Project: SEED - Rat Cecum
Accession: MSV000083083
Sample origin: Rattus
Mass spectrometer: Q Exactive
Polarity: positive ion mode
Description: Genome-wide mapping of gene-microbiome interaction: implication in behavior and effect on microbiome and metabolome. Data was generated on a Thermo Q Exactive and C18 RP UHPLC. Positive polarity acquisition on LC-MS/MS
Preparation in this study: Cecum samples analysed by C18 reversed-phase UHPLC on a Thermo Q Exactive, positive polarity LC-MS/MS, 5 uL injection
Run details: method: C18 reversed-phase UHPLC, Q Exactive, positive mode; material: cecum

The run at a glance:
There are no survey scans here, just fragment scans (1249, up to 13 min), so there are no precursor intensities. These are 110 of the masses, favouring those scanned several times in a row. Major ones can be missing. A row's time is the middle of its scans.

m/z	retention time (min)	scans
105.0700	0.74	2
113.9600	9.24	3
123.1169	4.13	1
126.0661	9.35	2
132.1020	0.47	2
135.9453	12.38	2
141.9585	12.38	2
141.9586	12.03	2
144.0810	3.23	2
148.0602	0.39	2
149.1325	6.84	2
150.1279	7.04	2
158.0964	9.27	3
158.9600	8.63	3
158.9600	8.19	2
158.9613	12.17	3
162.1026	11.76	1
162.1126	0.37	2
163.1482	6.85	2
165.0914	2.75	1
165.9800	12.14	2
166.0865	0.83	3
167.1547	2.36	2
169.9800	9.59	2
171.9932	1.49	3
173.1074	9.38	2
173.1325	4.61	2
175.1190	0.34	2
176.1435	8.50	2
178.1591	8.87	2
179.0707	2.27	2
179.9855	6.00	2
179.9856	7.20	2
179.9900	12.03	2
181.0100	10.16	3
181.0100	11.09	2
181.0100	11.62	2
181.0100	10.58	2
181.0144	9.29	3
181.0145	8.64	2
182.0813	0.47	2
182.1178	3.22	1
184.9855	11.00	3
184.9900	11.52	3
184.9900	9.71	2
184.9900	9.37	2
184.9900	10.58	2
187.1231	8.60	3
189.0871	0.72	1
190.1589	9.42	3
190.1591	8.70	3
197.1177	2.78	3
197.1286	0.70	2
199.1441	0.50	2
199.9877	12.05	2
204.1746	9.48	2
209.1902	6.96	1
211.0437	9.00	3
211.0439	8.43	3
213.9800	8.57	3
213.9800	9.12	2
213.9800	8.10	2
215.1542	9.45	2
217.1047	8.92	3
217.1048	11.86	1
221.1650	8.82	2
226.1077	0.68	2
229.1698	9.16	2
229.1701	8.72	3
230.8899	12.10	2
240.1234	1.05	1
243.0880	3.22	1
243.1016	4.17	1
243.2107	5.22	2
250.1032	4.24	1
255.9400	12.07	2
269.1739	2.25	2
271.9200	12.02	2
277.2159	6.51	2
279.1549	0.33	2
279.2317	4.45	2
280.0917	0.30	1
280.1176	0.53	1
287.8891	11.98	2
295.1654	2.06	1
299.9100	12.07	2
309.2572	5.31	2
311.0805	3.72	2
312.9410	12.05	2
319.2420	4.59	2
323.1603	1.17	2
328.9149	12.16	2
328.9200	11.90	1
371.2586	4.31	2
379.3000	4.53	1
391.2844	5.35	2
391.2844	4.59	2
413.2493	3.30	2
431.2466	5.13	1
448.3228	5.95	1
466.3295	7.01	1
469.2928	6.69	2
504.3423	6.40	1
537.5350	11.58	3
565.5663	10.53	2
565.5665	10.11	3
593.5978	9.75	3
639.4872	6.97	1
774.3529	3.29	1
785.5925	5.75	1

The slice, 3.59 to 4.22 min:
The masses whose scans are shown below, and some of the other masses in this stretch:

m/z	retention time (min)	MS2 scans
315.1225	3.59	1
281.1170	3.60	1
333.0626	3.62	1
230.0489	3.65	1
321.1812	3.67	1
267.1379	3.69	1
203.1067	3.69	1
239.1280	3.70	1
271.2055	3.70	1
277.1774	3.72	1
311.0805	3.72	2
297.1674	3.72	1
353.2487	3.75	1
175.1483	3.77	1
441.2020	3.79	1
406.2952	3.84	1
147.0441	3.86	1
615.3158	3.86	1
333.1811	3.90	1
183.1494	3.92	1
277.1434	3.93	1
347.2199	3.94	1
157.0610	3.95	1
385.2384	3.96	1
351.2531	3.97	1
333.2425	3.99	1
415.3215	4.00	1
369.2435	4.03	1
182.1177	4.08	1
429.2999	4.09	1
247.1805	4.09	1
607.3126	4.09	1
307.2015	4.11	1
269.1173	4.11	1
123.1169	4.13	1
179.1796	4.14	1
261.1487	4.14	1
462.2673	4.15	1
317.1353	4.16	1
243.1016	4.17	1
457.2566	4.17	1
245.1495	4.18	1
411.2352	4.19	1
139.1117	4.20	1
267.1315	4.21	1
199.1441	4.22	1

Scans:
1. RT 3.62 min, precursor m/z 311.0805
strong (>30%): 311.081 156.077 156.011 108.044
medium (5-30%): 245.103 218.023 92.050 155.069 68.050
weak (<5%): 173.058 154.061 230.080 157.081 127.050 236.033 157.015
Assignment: Sulfadimethoxine, C12H14N4O4S, [M+H]+, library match (level 2). SMILES O(C)c1nc(NS(=O)(=O)c2ccc(N)cc2)cc(OC)n1 The spectrum does not separate it from Sulfadoxine (COc1ncnc(NS(=O)(=O)c2ccc(N)cc2)c1OC). (Benzenoids > Benzene and substituted derivatives).
Annotated peaks: 92.050: C6H6N+; 108.044: C6H6NO+; 127.050: C5H7N2O2+ (loss of C7H8N2O2S); 154.061: C6H8N3O2+ (loss of C6H7NO2S); 156.011: C6H6NO2S+ (loss of C6H9N3O2); 156.077: C6H10N3O2+ (loss of C6H5NO2S); 218.023: C6H8N3O4S+ (loss of C6H7N); 245.103: C12H13N4O2+ (loss of H2O2S); 311.081: precursor

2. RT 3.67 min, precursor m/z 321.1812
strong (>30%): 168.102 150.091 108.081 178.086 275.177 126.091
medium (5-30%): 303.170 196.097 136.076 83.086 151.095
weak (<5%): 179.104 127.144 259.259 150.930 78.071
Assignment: C17H25N2O4+; most likely C17H24N2O4 as [M+H]+. No structure assigned. Confidence 0.91.
Annotated peaks: 83.086: C6H11+; 108.081: C7H10N+; 126.091: C7H12NO+ (loss of C10H13NO3); 136.076: C8H10NO+ (loss of C9H15NO3); 150.091: C9H12NO+ (loss of C8H13NO3); 168.102: C9H14NO2+ (loss of C8H11NO2); 178.086: C10H12NO2+ (loss of C7H13NO2); 196.097: C10H14NO3+ (loss of C7H11NO); 275.177: C16H23N2O2+ (loss of CH2O2); 303.170: C17H23N2O3+ (loss of H2O)

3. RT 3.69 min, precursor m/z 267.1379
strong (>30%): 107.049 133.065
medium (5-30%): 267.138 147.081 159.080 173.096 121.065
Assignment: The ion is C18H19O2+. Confidence 1.00.
Annotated peaks: 107.049: C7H7O+ (loss of C11H12O); 121.065: C8H9O+ (loss of C10H10O); 133.065: C9H9O+ (loss of C9H10O); 147.081: C10H11O+ (loss of C8H8O); 159.080: C11H11O+ (loss of C7H8O); 173.096: C12H13O+ (loss of C6H6O); 267.138: precursor

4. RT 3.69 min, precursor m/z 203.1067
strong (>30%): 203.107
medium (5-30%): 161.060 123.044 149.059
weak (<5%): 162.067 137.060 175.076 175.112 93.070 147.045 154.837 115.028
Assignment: The ion is C13H15O2+. Possibly formed in the source. Confidence 0.99.
Annotated peaks: 93.070: C7H9+ (loss of C6H6O2); 123.044: C7H7O2+ (loss of C6H8); 137.060: C8H9O2+ (loss of C5H6); 149.059: C9H9O2+ (loss of C4H6); 161.060: C10H9O2+ (loss of C3H6); 175.076: C11H11O2+ (loss of C2H4); 175.112: C12H15O+ (loss of CO); 203.107: precursor

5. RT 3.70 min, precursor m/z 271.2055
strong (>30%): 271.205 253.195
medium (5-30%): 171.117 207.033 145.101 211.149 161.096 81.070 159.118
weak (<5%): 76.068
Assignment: The ion is C19H27O+. Confidence 1.00. Class: Steroids and steroid derivatives.
Ranked candidates: 0.20 CC12CCC3C(=CC=C4CCCCC43C)C1CCC2=O as [M+H]+; 0.09 Dehydroepiandrosterone, CC12CCC3C(CC=C4CC(O)CCC43C)C1CCC2=O as [M+H-H2O]+; 0.06 CC1=CC2=CCC3C(CCC4(C)C(=O)CCC34)C2CC1 as [M+H]+; 0.03 CC12CCC(O)CC1CCC1C2CC(O)C2(C)C(=O)CCC12 as [M+H-2H2O]+; 0.03 CC12CC(O)C3C(CCC4CC(O)CCC43C)C1CCC2=O as [M+H-2H2O]+; 0.59 other
Annotated peaks: 81.070: C6H9+ (loss of C13H18O); 145.101: C11H13+ (loss of C8H14O); 161.096: C11H13O+ (loss of C8H14); 171.117: C13H15+ (loss of C6H12O); 253.195: C19H25+ (loss of H2O); 271.205: precursor

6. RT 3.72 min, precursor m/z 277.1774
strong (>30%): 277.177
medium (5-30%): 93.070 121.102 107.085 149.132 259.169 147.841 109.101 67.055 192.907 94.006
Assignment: Best ion formula, uncertain: C15H26NaO3+. Confidence 0.54. Class: Prenol lipids.
Annotated peaks: 67.055: C5H7+; 93.070: C7H9+ (loss of C8H17NaO3); 107.085: C8H11+ (loss of C7H15NaO3); 109.101: C8H13+ (loss of C7H13NaO3); 121.102: C9H13+ (loss of C6H13NaO3); 149.132: C11H17+ (loss of C4H9NaO3); 277.177: precursor

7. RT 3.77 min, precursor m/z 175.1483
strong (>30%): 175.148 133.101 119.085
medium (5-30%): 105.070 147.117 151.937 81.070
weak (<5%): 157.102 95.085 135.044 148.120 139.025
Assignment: The ion is C13H19+. Confidence 1.00.
Annotated peaks: 81.070: C6H9+ (loss of C7H10); 95.085: C7H11+ (loss of C6H8); 105.070: C8H9+ (loss of C5H10); 119.085: C9H11+ (loss of C4H8); 133.101: C10H13+ (loss of C3H6); 147.117: C11H15+ (loss of C2H4); 175.148: precursor

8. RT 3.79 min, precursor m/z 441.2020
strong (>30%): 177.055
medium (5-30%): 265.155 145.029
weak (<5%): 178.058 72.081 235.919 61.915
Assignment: C24H28N2O6, seen as [M+H]+; assigned to Diferuloyl putrescine, COc1cc(C=CC(=O)NCCCCNC(=O)C=Cc2ccc(O)c(OC)c2)ccc1O. Confidence 0.95.
Ranked candidates for C24H28N2O6 [M+H]+: 0.95 Diferuloyl putrescine, COc1cc(C=CC(=O)NCCCCNC(=O)C=Cc2ccc(O)c(OC)c2)ccc1O; 0.05 other
Annotated peaks: 145.029: C9H5O2+; 177.055: C10H9O3+ feruloyl acylium; 265.155: C14H21N2O3+ (*NCCCCNC(=O)C=Cc1ccc(O)c(OC)c1)

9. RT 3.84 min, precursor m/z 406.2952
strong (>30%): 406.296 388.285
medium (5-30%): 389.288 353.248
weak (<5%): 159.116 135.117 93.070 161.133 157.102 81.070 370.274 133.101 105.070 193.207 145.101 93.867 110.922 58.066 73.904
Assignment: C24H40NO4+; most likely C24H39NO4 as [M+H]+. No structure assigned. Confidence 0.86.
Ranked candidates for C24H39NO4 [M+H]+: 0.14 CC(CCC(=O)O)C1CCC2C3NC(=O)CC4CC(O)CCC4(C)C3CCC12C; 0.10 CC(CCC(=O)O)C1CCC2C3C(=NO)CC4CC(O)CCC4(C)C3CCC12C; 0.04 CC(CCC(=O)O)C1CCC2C3CCC4CC(O)CCC4(C)C3CC(=O)NC12C; 0.72 other
Annotated peaks: 81.070: C6H9+; 93.070: C7H9+; 105.070: C8H9+; 133.101: C10H13+; 135.117: C10H15+; 145.101: C11H13+; 157.102: C12H13+; 159.116: C12H15+; 161.133: C12H17+; 353.248: C24H33O2+ (loss of 2 H2O + NH3); 370.274: C24H36NO2+ (loss of 2 H2O); 388.285: C24H38NO3+ (loss of H2O); 406.296: precursor

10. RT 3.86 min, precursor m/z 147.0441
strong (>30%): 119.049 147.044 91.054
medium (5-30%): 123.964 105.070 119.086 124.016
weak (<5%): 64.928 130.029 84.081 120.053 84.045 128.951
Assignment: The ion is C9H7O2+. Confidence 1.00.
Annotated peaks: 91.054: C7H7+ (loss of C2O2); 119.049: C8H7O+ (loss of CO); 147.044: precursor

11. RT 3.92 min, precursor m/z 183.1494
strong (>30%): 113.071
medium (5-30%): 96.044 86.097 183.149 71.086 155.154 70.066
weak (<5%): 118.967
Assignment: The ion is C10H19N2O+. Confidence 1.00.
Annotated peaks: 70.066: C4H8N+ (loss of C6H11NO); 71.086: C5H11+ (loss of C5H8N2O); 86.097: C5H12N+ (loss of C5H7NO); 96.044: C5H6NO+ (loss of C5H13N); 113.071: C5H9N2O+ (loss of C5H10); 155.154: C9H19N2+ (loss of CO); 183.149: precursor

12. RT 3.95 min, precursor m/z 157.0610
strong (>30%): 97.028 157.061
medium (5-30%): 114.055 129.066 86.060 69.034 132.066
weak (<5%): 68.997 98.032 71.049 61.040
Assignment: The ion is C6H9N2O3+. Confidence 1.00. Class: Diazines. Possibly formed in the source.
Annotated peaks: 68.997: C3HO2+ (loss of C3H8N2O); 69.034: C4H5O+ (loss of C2H4N2O2); 86.060: C4H8NO+ (loss of C2HNO2); 97.028: C5H5O2+ (loss of CH4N2O); 114.055: C5H8NO2+ (loss of HNCO); 129.066: C5H9N2O2+ (loss of CO); 157.061: precursor

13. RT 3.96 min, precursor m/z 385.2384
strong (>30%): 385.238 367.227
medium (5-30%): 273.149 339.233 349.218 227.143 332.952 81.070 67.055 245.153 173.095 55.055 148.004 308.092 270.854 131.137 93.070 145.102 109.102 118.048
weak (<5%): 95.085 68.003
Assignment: The ion is C24H33O4+. Confidence 0.99. Class: Steroids and steroid derivatives.
Annotated peaks: 55.055: C4H7+; 67.055: C5H7+; 81.070: C6H9+; 93.070: C7H9+; 95.085: C7H11+; 109.102: C8H13+; 145.102: C11H13+; 173.095: C12H13O+; 227.143: C16H19O+ (loss of C8H14O3); 245.153: C16H21O2+ (loss of C8H12O2); 273.149: C17H21O3+ (loss of C7H12O); 339.233: C23H31O2+ (loss of CH2O2); 367.227: C24H31O3+ (loss of H2O); 385.238: precursor

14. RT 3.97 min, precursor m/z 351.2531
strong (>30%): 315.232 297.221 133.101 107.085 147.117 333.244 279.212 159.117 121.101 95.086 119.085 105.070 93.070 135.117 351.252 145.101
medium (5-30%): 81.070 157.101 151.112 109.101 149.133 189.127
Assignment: C21H35O4+; most likely C21H34O4 as [M+H]+. No structure assigned. Confidence 0.95. Class: Steroids and steroid derivatives.
Ranked candidates for C21H34O4 [M+H]+: 0.30 3alpha,20alpha,21-Trihydroxy-5beta-pregnane-11-one, CC12CC(=O)C3C(CCC4CC(O)CCC43C)C1CCC2C(O)CO; 0.07 Pregnanetriolone, CC(O)C1(O)CCC2C3CCC4CC(O)CCC4(C)C3C(=O)CC21C; 0.63 other
Annotated peaks: 81.070: C6H9+; 93.070: C7H9+; 95.086: C7H11+; 105.070: C8H9+; 107.085: C8H11+; 109.101: C8H13+; 119.085: C9H11+; 121.101: C9H13+; 133.101: C10H13+; 135.117: C10H15+; 145.101: C11H13+; 147.117: C11H15+; 149.133: C11H17+; 151.112: C10H15O+; 157.101: C12H13+; 159.117: C12H15+ (loss of C9H20O4); 189.127: C13H17O+ (loss of C8H18O3); 279.212: C21H27+; 297.221: C21H29O+ (loss of 3 H2O); 315.232: C21H31O2+ (loss of 2 H2O); 333.244: C21H33O3+ (loss of H2O); 351.252: precursor

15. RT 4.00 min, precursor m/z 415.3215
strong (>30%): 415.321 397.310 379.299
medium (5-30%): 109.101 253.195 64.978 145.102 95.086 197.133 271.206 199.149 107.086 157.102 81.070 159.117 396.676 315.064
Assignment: The ion is C27H43O3+. Confidence 1.00.
Annotated peaks: 81.070: C6H9+; 95.086: C7H11+; 107.086: C8H11+; 109.101: C8H13+; 145.102: C11H13+; 157.102: C12H13+; 159.117: C12H15+; 197.133: C15H17+; 199.149: C15H19+; 253.195: C19H25+ (loss of C8H18O3); 271.206: C19H27O+ (loss of C8H16O2); 379.299: C27H39O+ (loss of 2 H2O); 397.310: C27H41O2+ (loss of H2O); 415.321: precursor

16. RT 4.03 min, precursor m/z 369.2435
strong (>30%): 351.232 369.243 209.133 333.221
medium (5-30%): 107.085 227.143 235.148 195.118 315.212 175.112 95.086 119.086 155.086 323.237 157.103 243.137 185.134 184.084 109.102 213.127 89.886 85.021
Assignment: The ion is C24H33O3+. Confidence 0.97. Class: Steroids and steroid derivatives.
Ranked candidates: 0.10 12alpha-hydroxy-3-oxochola-4,6-dien-24-oate, CC(CCC(=O)O)C1CCC2C3C=CC4=CC(=O)CCC4(C)C3CC(O)C12C as [M+H-H2O]+; 0.06 CC(CCC(=O)O)C1CCC2C3C(=CC(O)C12C)C1(C)CCC(O)C=C1CC3O as [M+H-2H2O]+; 0.84 other
Annotated peaks: 95.086: C7H11+; 107.085: C8H11+; 109.102: C8H13+; 119.086: C9H11+; 155.086: C12H11+; 175.112: C12H15O+ (loss of C12H18O2); 185.134: C14H17+ (loss of C10H16O3); 209.133: C16H17+ (loss of C8H16O3); 213.127: C15H17O+ (loss of C9H16O2); 227.143: C16H19O+ (loss of C8H14O2); 235.148: C18H19+ (loss of C6H14O3); 323.237: C23H31O+ (loss of CH2O2); 333.221: C24H29O+ (loss of 2 H2O); 351.232: C24H31O2+ (loss of H2O); 369.243: precursor

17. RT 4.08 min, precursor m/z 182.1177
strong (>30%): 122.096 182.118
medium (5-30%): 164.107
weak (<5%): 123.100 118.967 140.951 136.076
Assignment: The ion is C10H16NO2+. Confidence 1.00.
Annotated peaks: 122.096: C8H12N+ (loss of C2H4O2); 164.107: C10H14NO+ (loss of H2O); 182.118: precursor

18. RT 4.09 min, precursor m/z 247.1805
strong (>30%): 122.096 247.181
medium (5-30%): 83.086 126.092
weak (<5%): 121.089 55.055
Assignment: The ion is C15H23N2O+. Confidence 0.98.
Annotated peaks: 83.086: C6H11+ (loss of C9H12N2O); 122.096: C8H12N+ (loss of C7H11NO); 126.092: C7H12NO+ (loss of C8H11N); 247.181: precursor

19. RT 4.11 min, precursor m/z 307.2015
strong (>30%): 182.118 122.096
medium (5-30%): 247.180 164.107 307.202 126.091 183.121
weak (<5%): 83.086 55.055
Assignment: Best ion formula, uncertain: C17H27N2O3+. Confidence 0.51.
Annotated peaks: 83.086: C6H11+; 122.096: C8H12N+ (loss of C9H15NO3); 126.091: C7H12NO+ (loss of C10H15NO2); 164.107: C10H14NO+ (loss of C7H13NO2); 182.118: C10H16NO2+ (loss of C7H11NO); 247.180: C15H23N2O+ (loss of C2H4O2); 307.202: precursor

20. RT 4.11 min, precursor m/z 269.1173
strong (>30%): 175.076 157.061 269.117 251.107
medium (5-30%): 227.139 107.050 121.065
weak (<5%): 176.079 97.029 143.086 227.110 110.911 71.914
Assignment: The ion is C17H17O3+. Confidence 1.00.
Annotated peaks: 97.029: C5H5O2+ (loss of C12H12O); 107.050: C7H7O+ (loss of C10H10O2); 121.065: C8H9O+ (loss of C9H8O2); 175.076: C11H11O2+ (loss of C6H6O); 251.107: C17H15O2+ (loss of H2O); 269.117: precursor

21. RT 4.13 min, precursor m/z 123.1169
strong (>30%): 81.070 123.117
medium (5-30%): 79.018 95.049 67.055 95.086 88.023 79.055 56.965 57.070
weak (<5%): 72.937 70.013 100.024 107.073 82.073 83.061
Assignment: The ion is C9H15+. Confidence 1.00.
Annotated peaks: 57.070: C4H9+ (loss of C5H6); 67.055: C5H7+ (loss of C4H8); 79.055: C6H7+ (loss of C3H8); 81.070: C6H9+ (loss of C3H6); 95.086: C7H11+ (loss of C2H4); 123.117: precursor

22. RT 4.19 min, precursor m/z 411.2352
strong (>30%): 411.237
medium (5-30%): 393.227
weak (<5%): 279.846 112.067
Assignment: Best ion formula, uncertain: C20H36NaO7+.

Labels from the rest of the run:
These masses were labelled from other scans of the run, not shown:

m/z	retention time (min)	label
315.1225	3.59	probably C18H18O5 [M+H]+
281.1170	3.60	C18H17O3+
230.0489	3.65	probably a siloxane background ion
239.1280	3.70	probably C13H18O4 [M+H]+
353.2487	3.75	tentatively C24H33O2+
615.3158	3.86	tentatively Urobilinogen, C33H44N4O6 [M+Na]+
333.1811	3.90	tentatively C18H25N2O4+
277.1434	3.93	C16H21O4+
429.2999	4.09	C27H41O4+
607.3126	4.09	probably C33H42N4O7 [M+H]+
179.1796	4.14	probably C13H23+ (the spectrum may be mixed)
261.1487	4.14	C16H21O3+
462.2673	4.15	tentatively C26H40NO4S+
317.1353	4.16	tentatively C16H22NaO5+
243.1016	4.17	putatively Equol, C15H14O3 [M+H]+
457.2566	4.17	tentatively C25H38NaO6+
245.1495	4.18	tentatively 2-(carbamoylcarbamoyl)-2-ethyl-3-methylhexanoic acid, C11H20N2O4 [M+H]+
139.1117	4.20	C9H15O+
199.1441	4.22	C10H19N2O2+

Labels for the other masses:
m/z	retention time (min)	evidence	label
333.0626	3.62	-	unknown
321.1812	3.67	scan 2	probably C17H24N2O4 [M+H]+
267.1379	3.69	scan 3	C18H19O2+
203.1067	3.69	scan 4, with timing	probably [M+H-2H2O]+ of the molecule that gives 239.1280 (C13H18O4)
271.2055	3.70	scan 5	C19H27O+
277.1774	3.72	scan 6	tentatively C15H26NaO3+
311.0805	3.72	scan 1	putatively Sulfadimethoxine or an isomer, C12H14N4O4S [M+H]+, often an added standard
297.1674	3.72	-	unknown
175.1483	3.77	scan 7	C13H19+
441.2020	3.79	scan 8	Diferuloyl putrescine, C24H28N2O6 [M+H]+
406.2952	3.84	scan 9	probably C24H39NO4 [M+H]+
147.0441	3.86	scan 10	C9H7O2+
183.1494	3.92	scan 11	C10H19N2O+
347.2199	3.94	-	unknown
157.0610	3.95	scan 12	C6H9N2O3+
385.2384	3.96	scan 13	C24H33O4+
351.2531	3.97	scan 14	probably C21H34O4 [M+H]+
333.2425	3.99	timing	probably [M+H-H2O]+ of the molecule that gives 351.2531 (C21H34O4)
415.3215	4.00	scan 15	C27H43O3+
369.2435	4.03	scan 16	C24H33O3+
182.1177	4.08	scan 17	C10H16NO2+
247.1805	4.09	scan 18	C15H23N2O+
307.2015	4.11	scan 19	tentatively C17H27N2O3+
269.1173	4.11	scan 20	C17H17O3+
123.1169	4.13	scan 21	C9H15+
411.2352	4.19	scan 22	tentatively C20H36NaO7+
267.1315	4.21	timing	probably [M+Na]+ of the molecule that gives 245.1495 (C11H20N2O4)

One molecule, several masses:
- At 3.70 min, 2 masses probably come from one molecule, C13H18O4: 239.1280 [M+H]+ and 203.1067 [M+H-2H2O]+.
- At 3.97 min, 2 masses probably come from one molecule, C21H34O4: 351.2531 [M+H]+ and 333.2425 [M+H-H2O]+.
- At 4.18 min, 2 masses probably come from one molecule, tentatively 2-(carbamoylcarbamoyl)-2-ethyl-3-methylhexanoic acid (C11H20N2O4): 245.1495 [M+H]+ and 267.1315 [M+Na]+.